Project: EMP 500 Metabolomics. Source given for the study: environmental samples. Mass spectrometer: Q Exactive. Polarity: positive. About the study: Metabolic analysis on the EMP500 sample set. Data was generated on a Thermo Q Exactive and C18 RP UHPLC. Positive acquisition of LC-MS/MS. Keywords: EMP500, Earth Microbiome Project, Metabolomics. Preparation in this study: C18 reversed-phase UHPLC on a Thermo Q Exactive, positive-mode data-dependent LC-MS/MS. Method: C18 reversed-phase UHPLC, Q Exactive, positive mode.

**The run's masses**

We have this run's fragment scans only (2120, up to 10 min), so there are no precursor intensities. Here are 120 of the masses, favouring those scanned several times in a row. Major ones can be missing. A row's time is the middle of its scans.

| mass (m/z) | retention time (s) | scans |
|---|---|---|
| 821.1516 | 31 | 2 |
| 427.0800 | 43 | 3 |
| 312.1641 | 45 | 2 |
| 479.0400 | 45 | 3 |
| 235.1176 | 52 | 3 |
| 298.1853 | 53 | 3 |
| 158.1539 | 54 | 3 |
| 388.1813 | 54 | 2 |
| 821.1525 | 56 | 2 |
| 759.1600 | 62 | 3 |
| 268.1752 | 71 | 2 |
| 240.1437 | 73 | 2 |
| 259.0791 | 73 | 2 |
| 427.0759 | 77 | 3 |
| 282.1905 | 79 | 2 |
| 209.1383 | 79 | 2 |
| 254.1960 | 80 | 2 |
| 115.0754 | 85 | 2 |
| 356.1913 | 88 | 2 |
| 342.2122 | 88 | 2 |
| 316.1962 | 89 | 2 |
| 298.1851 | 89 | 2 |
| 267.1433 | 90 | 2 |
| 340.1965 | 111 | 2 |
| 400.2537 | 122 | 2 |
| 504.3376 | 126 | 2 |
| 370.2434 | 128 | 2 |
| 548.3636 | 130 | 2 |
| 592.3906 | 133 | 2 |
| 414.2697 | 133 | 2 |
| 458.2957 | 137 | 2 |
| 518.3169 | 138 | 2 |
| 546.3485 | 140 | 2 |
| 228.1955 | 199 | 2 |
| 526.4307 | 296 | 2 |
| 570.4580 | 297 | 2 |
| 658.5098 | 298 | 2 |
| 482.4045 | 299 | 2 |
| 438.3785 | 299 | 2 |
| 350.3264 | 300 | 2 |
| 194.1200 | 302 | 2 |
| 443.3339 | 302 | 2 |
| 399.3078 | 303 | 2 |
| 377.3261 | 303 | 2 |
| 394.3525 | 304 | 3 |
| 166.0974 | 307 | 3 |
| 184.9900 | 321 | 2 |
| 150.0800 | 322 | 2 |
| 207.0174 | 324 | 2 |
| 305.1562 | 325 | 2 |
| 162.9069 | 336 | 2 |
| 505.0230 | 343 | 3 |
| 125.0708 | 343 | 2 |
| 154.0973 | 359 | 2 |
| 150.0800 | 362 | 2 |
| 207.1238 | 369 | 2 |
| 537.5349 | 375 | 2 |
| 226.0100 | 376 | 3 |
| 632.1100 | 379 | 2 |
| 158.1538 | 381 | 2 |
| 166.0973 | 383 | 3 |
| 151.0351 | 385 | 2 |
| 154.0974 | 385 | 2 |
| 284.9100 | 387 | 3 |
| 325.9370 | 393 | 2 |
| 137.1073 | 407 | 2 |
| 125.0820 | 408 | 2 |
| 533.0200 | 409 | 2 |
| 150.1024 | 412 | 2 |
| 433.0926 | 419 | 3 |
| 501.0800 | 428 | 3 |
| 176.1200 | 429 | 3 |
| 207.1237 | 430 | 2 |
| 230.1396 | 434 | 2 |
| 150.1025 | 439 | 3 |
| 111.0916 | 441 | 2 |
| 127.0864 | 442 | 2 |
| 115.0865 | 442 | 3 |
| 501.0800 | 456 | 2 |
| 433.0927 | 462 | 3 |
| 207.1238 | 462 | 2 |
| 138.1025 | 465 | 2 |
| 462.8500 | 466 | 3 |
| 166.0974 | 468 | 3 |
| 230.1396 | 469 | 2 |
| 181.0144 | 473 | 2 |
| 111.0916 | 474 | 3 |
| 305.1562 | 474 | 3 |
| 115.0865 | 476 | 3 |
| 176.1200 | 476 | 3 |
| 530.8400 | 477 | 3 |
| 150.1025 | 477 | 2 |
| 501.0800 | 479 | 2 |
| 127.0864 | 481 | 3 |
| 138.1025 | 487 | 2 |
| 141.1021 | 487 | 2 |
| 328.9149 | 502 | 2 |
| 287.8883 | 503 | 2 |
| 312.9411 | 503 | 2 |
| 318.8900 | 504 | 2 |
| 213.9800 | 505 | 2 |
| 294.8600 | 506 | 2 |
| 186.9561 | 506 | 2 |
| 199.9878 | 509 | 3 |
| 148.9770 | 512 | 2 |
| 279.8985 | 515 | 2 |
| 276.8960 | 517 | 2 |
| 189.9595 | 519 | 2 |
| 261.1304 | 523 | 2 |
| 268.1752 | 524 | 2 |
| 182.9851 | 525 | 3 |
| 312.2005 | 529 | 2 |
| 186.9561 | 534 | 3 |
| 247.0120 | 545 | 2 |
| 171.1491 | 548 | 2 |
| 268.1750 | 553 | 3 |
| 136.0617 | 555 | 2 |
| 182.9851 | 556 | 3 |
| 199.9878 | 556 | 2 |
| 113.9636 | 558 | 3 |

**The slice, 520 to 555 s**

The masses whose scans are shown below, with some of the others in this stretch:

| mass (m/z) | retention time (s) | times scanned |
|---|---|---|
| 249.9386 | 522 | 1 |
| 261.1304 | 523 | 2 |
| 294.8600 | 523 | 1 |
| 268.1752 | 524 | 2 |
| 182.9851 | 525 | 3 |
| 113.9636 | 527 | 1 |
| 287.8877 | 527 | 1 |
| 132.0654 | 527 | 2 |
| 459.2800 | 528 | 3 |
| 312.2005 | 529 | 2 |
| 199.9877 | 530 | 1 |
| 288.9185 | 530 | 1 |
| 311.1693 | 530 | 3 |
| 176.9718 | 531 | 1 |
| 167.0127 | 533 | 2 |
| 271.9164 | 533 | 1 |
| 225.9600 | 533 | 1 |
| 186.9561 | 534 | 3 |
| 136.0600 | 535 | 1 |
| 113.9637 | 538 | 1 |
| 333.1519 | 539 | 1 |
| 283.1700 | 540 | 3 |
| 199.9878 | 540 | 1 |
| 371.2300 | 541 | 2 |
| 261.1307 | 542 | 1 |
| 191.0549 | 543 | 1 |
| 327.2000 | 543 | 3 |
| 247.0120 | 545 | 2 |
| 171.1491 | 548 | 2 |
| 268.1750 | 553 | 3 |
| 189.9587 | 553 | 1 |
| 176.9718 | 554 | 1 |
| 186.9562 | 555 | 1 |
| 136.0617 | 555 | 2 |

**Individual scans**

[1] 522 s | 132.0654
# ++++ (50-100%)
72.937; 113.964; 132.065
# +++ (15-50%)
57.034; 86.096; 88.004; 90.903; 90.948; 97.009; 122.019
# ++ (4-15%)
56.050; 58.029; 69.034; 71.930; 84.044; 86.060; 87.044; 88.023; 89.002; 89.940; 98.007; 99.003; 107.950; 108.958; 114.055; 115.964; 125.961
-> Best ion formula, uncertain: C5H10NO3+. Some main peaks are unassigned, so the spectrum may be mixed.

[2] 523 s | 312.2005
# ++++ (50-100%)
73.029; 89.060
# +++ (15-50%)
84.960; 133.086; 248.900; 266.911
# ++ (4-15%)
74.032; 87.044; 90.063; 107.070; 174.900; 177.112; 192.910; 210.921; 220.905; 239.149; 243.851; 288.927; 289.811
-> Likely formula C13H26O7 ([M+NH4]+, ion C13H30NO7+).
Candidates for C13H26O7 [M+NH4]+, with the chance of each:
  O=CCCOCCOCCOCCOCCOCCO (in silico) 0.17
  OCCOCCOCCOCCOCCOCC1CO1 0.06
  none of these 0.77
Assigned peaks:
  m/z 73.029 C3H5O2+
  m/z 87.044 C4H7O2+
  m/z 89.060 C4H9O2+
  m/z 107.070 C4H11O3+
  m/z 177.112 C8H17O4+
  m/z 239.149 C10H23O6+ (loss of C3H7NO)

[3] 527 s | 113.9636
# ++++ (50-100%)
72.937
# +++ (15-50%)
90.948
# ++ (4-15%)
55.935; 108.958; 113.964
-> Reads as iron adduct ion (FeC2H4NO+).

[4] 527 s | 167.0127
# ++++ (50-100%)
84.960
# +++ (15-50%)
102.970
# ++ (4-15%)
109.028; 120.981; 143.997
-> Likely inorganic or metal-containing ion.

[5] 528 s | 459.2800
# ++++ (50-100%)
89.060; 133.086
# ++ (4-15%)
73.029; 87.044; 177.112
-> Likely decaethylene glycol, OCCOCCOCCOCCOCCOCCOCCOCCOCCOCCO or a close isomer (C20H42O11, [M+H]+).
Candidates for C20H42O11 [M+H]+, with the chance of each:
  decaethylene glycol, OCCOCCOCCOCCOCCOCCOCCOCCOCCOCCO 0.46
  none of these 0.54
Assigned peaks:
  m/z 73.029 C3H5O2+
  m/z 87.044 C4H7O2+
  m/z 89.060 C4H9O2+
  m/z 177.112 C8H17O4+

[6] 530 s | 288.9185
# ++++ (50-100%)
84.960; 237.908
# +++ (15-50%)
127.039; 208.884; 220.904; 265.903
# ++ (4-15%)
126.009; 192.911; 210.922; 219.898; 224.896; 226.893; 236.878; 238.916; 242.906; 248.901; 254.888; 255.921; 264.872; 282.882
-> Likely inorganic or metal-containing ion.

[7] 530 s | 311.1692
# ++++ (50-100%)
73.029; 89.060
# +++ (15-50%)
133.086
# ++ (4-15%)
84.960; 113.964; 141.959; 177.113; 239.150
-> [M+H]+ of C13H26O8; a weak lead is O=COCCOCCOCCOCCOCCOCCO or something close to it. Likely class: Carboxylic acids and derivatives.
Candidates for C13H26O8 [M+H]+, with the chance of each:
  O=COCCOCCOCCOCCOCCOCCO 0.41
  O=C(O)CCOCCOCCOCCOCCOCCO 0.03
  none of these 0.56
Assigned peaks:
  m/z 73.029 C3H5O2+
  m/z 89.060 C4H9O2+
  m/z 177.113 C8H17O4+

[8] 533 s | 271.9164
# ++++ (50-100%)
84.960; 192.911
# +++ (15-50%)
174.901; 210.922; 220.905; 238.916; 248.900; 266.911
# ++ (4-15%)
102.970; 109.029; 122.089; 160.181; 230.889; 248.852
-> Likely inorganic or metal-containing ion.

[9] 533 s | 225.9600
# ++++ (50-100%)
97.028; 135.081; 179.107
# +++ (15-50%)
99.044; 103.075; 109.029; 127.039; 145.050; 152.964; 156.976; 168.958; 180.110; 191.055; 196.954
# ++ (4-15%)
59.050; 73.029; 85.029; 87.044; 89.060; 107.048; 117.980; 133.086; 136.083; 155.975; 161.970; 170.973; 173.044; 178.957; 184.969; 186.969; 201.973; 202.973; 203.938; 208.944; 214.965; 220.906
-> No confident match or formula.

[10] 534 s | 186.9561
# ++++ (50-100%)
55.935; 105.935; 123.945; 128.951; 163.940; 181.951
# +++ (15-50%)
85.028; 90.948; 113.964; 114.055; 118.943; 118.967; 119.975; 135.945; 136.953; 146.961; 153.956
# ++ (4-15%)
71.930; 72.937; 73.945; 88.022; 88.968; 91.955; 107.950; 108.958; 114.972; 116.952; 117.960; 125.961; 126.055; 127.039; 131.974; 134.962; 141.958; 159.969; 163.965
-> Likely inorganic or metal-containing ion.

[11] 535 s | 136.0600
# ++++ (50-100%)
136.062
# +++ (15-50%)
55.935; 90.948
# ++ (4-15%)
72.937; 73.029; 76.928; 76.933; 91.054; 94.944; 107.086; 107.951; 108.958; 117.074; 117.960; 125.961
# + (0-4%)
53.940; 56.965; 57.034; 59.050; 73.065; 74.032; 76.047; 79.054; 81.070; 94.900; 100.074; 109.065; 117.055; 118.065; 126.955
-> By mass alone: 73.065 C4H9O+, 73.029 C3H5O2+, 59.050 C3H7O+, 57.034 C3H5O+.

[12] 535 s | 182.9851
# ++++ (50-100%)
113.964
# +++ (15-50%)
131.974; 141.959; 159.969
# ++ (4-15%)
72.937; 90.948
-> Likely inorganic or metal-containing ion.

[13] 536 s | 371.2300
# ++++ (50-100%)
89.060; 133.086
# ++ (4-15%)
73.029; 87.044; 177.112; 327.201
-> Likely Octaethylene glycol, OCCOCCOCCOCCOCCOCCOCCOCCO or a close isomer (C16H34O9, [M+H]+).
Candidates for C16H34O9 [M+H]+, with the chance of each:
  Octaethylene glycol, OCCOCCOCCOCCOCCOCCOCCOCCO 0.33
  none of these 0.67
Assigned peaks:
  m/z 73.029 C3H5O2+
  m/z 87.044 C4H7O2+
  m/z 89.060 C4H9O2+
  m/z 177.112 C8H17O4+
  m/z 327.201 C14H31O8+ (loss of C2H4O)

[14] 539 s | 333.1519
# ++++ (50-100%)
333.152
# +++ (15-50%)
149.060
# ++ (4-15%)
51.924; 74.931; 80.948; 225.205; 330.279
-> Ion formula C13H26NaO8+; adduct and structure open. Another ion of the same compound would help confirm this.

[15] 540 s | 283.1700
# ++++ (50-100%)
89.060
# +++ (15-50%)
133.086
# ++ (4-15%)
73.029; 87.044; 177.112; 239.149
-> By mass alone: 89.060 C4H9O2+, 87.044 C4H7O2+, 73.029 C3H5O2+.

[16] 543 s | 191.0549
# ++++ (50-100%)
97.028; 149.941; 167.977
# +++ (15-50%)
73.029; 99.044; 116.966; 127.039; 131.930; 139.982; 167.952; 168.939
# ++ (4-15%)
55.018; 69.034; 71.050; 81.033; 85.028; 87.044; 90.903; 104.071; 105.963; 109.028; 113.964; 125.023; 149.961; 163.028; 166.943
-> Ion formula C7H11O6+; adduct and structure open. Some main peaks are unassigned, so the spectrum may be mixed.

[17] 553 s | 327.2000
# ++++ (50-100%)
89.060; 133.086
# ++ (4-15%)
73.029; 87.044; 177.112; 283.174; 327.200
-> heptaethylene glycol, OCCOCCOCCOCCOCCOCCOCCO or a close isomer (C14H30O8, [M+H]+). Likely class: Organooxygen compounds.
Candidates for C14H30O8 [M+H]+, with the chance of each:
  heptaethylene glycol, OCCOCCOCCOCCOCCOCCOCCO 0.50
  none of these 0.50
Assigned peaks:
  m/z 73.029 C3H5O2+
  m/z 87.044 C4H7O2+
  m/z 89.060 C4H9O2+
  m/z 177.112 C8H17O4+
  m/z 283.174 C12H27O7+ (loss of C2H4O)
  m/z 327.200 precursor

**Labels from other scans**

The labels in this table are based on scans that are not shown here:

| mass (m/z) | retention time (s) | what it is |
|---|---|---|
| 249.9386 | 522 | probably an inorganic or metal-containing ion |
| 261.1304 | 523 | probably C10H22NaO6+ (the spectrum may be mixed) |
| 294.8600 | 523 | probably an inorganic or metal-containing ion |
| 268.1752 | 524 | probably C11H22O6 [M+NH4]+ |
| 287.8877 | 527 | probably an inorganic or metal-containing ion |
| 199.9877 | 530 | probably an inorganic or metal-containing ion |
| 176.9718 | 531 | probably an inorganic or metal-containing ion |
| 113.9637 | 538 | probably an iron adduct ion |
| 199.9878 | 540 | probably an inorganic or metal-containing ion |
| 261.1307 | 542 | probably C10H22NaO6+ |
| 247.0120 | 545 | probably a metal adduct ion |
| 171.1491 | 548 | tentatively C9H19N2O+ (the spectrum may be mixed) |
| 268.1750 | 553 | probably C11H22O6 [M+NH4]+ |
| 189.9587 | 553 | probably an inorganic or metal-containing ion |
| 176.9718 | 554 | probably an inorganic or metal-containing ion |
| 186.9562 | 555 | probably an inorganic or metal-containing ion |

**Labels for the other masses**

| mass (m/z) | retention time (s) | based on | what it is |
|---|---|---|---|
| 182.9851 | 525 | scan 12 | probably an inorganic or metal-containing ion |
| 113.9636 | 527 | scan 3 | probably an iron adduct ion |
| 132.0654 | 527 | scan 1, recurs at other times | tentatively C5H10NO3+ (the spectrum may be mixed) (perhaps background, or a peak's tail) |
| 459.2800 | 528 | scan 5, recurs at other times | likely decaethylene glycol or an isomer, C20H42O11 [M+H]+, usually a lab contaminant (perhaps background, or a peak's tail) |
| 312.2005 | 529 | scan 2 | probably C13H26O7 [M+NH4]+ |
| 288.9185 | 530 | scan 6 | probably an inorganic or metal-containing ion |
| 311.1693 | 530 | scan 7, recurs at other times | tentatively O=COCCOCCOCCOCCOCCOCCO or an isomer, C13H26O8 [M+H]+, usually a lab contaminant (perhaps background, or a peak's tail) |
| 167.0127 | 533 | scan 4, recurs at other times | probably an inorganic or metal-containing ion (perhaps background, or a peak's tail) |
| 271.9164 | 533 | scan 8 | probably an inorganic or metal-containing ion |
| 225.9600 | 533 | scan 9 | unknown |
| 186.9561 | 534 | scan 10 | probably an inorganic or metal-containing ion |
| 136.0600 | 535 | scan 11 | unknown |
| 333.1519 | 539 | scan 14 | probably C13H26NaO8+ |
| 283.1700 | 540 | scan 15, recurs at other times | unknown (perhaps background, or a peak's tail) |
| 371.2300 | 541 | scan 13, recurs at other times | likely Octaethylene glycol or an isomer, C16H34O9 [M+H]+, usually a lab contaminant (perhaps background, or a peak's tail) |
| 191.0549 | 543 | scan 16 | probably C7H11O6+ (the spectrum may be mixed) |
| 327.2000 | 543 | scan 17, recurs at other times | heptaethylene glycol or an isomer, C14H30O8 [M+H]+, usually a lab contaminant (perhaps background, or a peak's tail) |
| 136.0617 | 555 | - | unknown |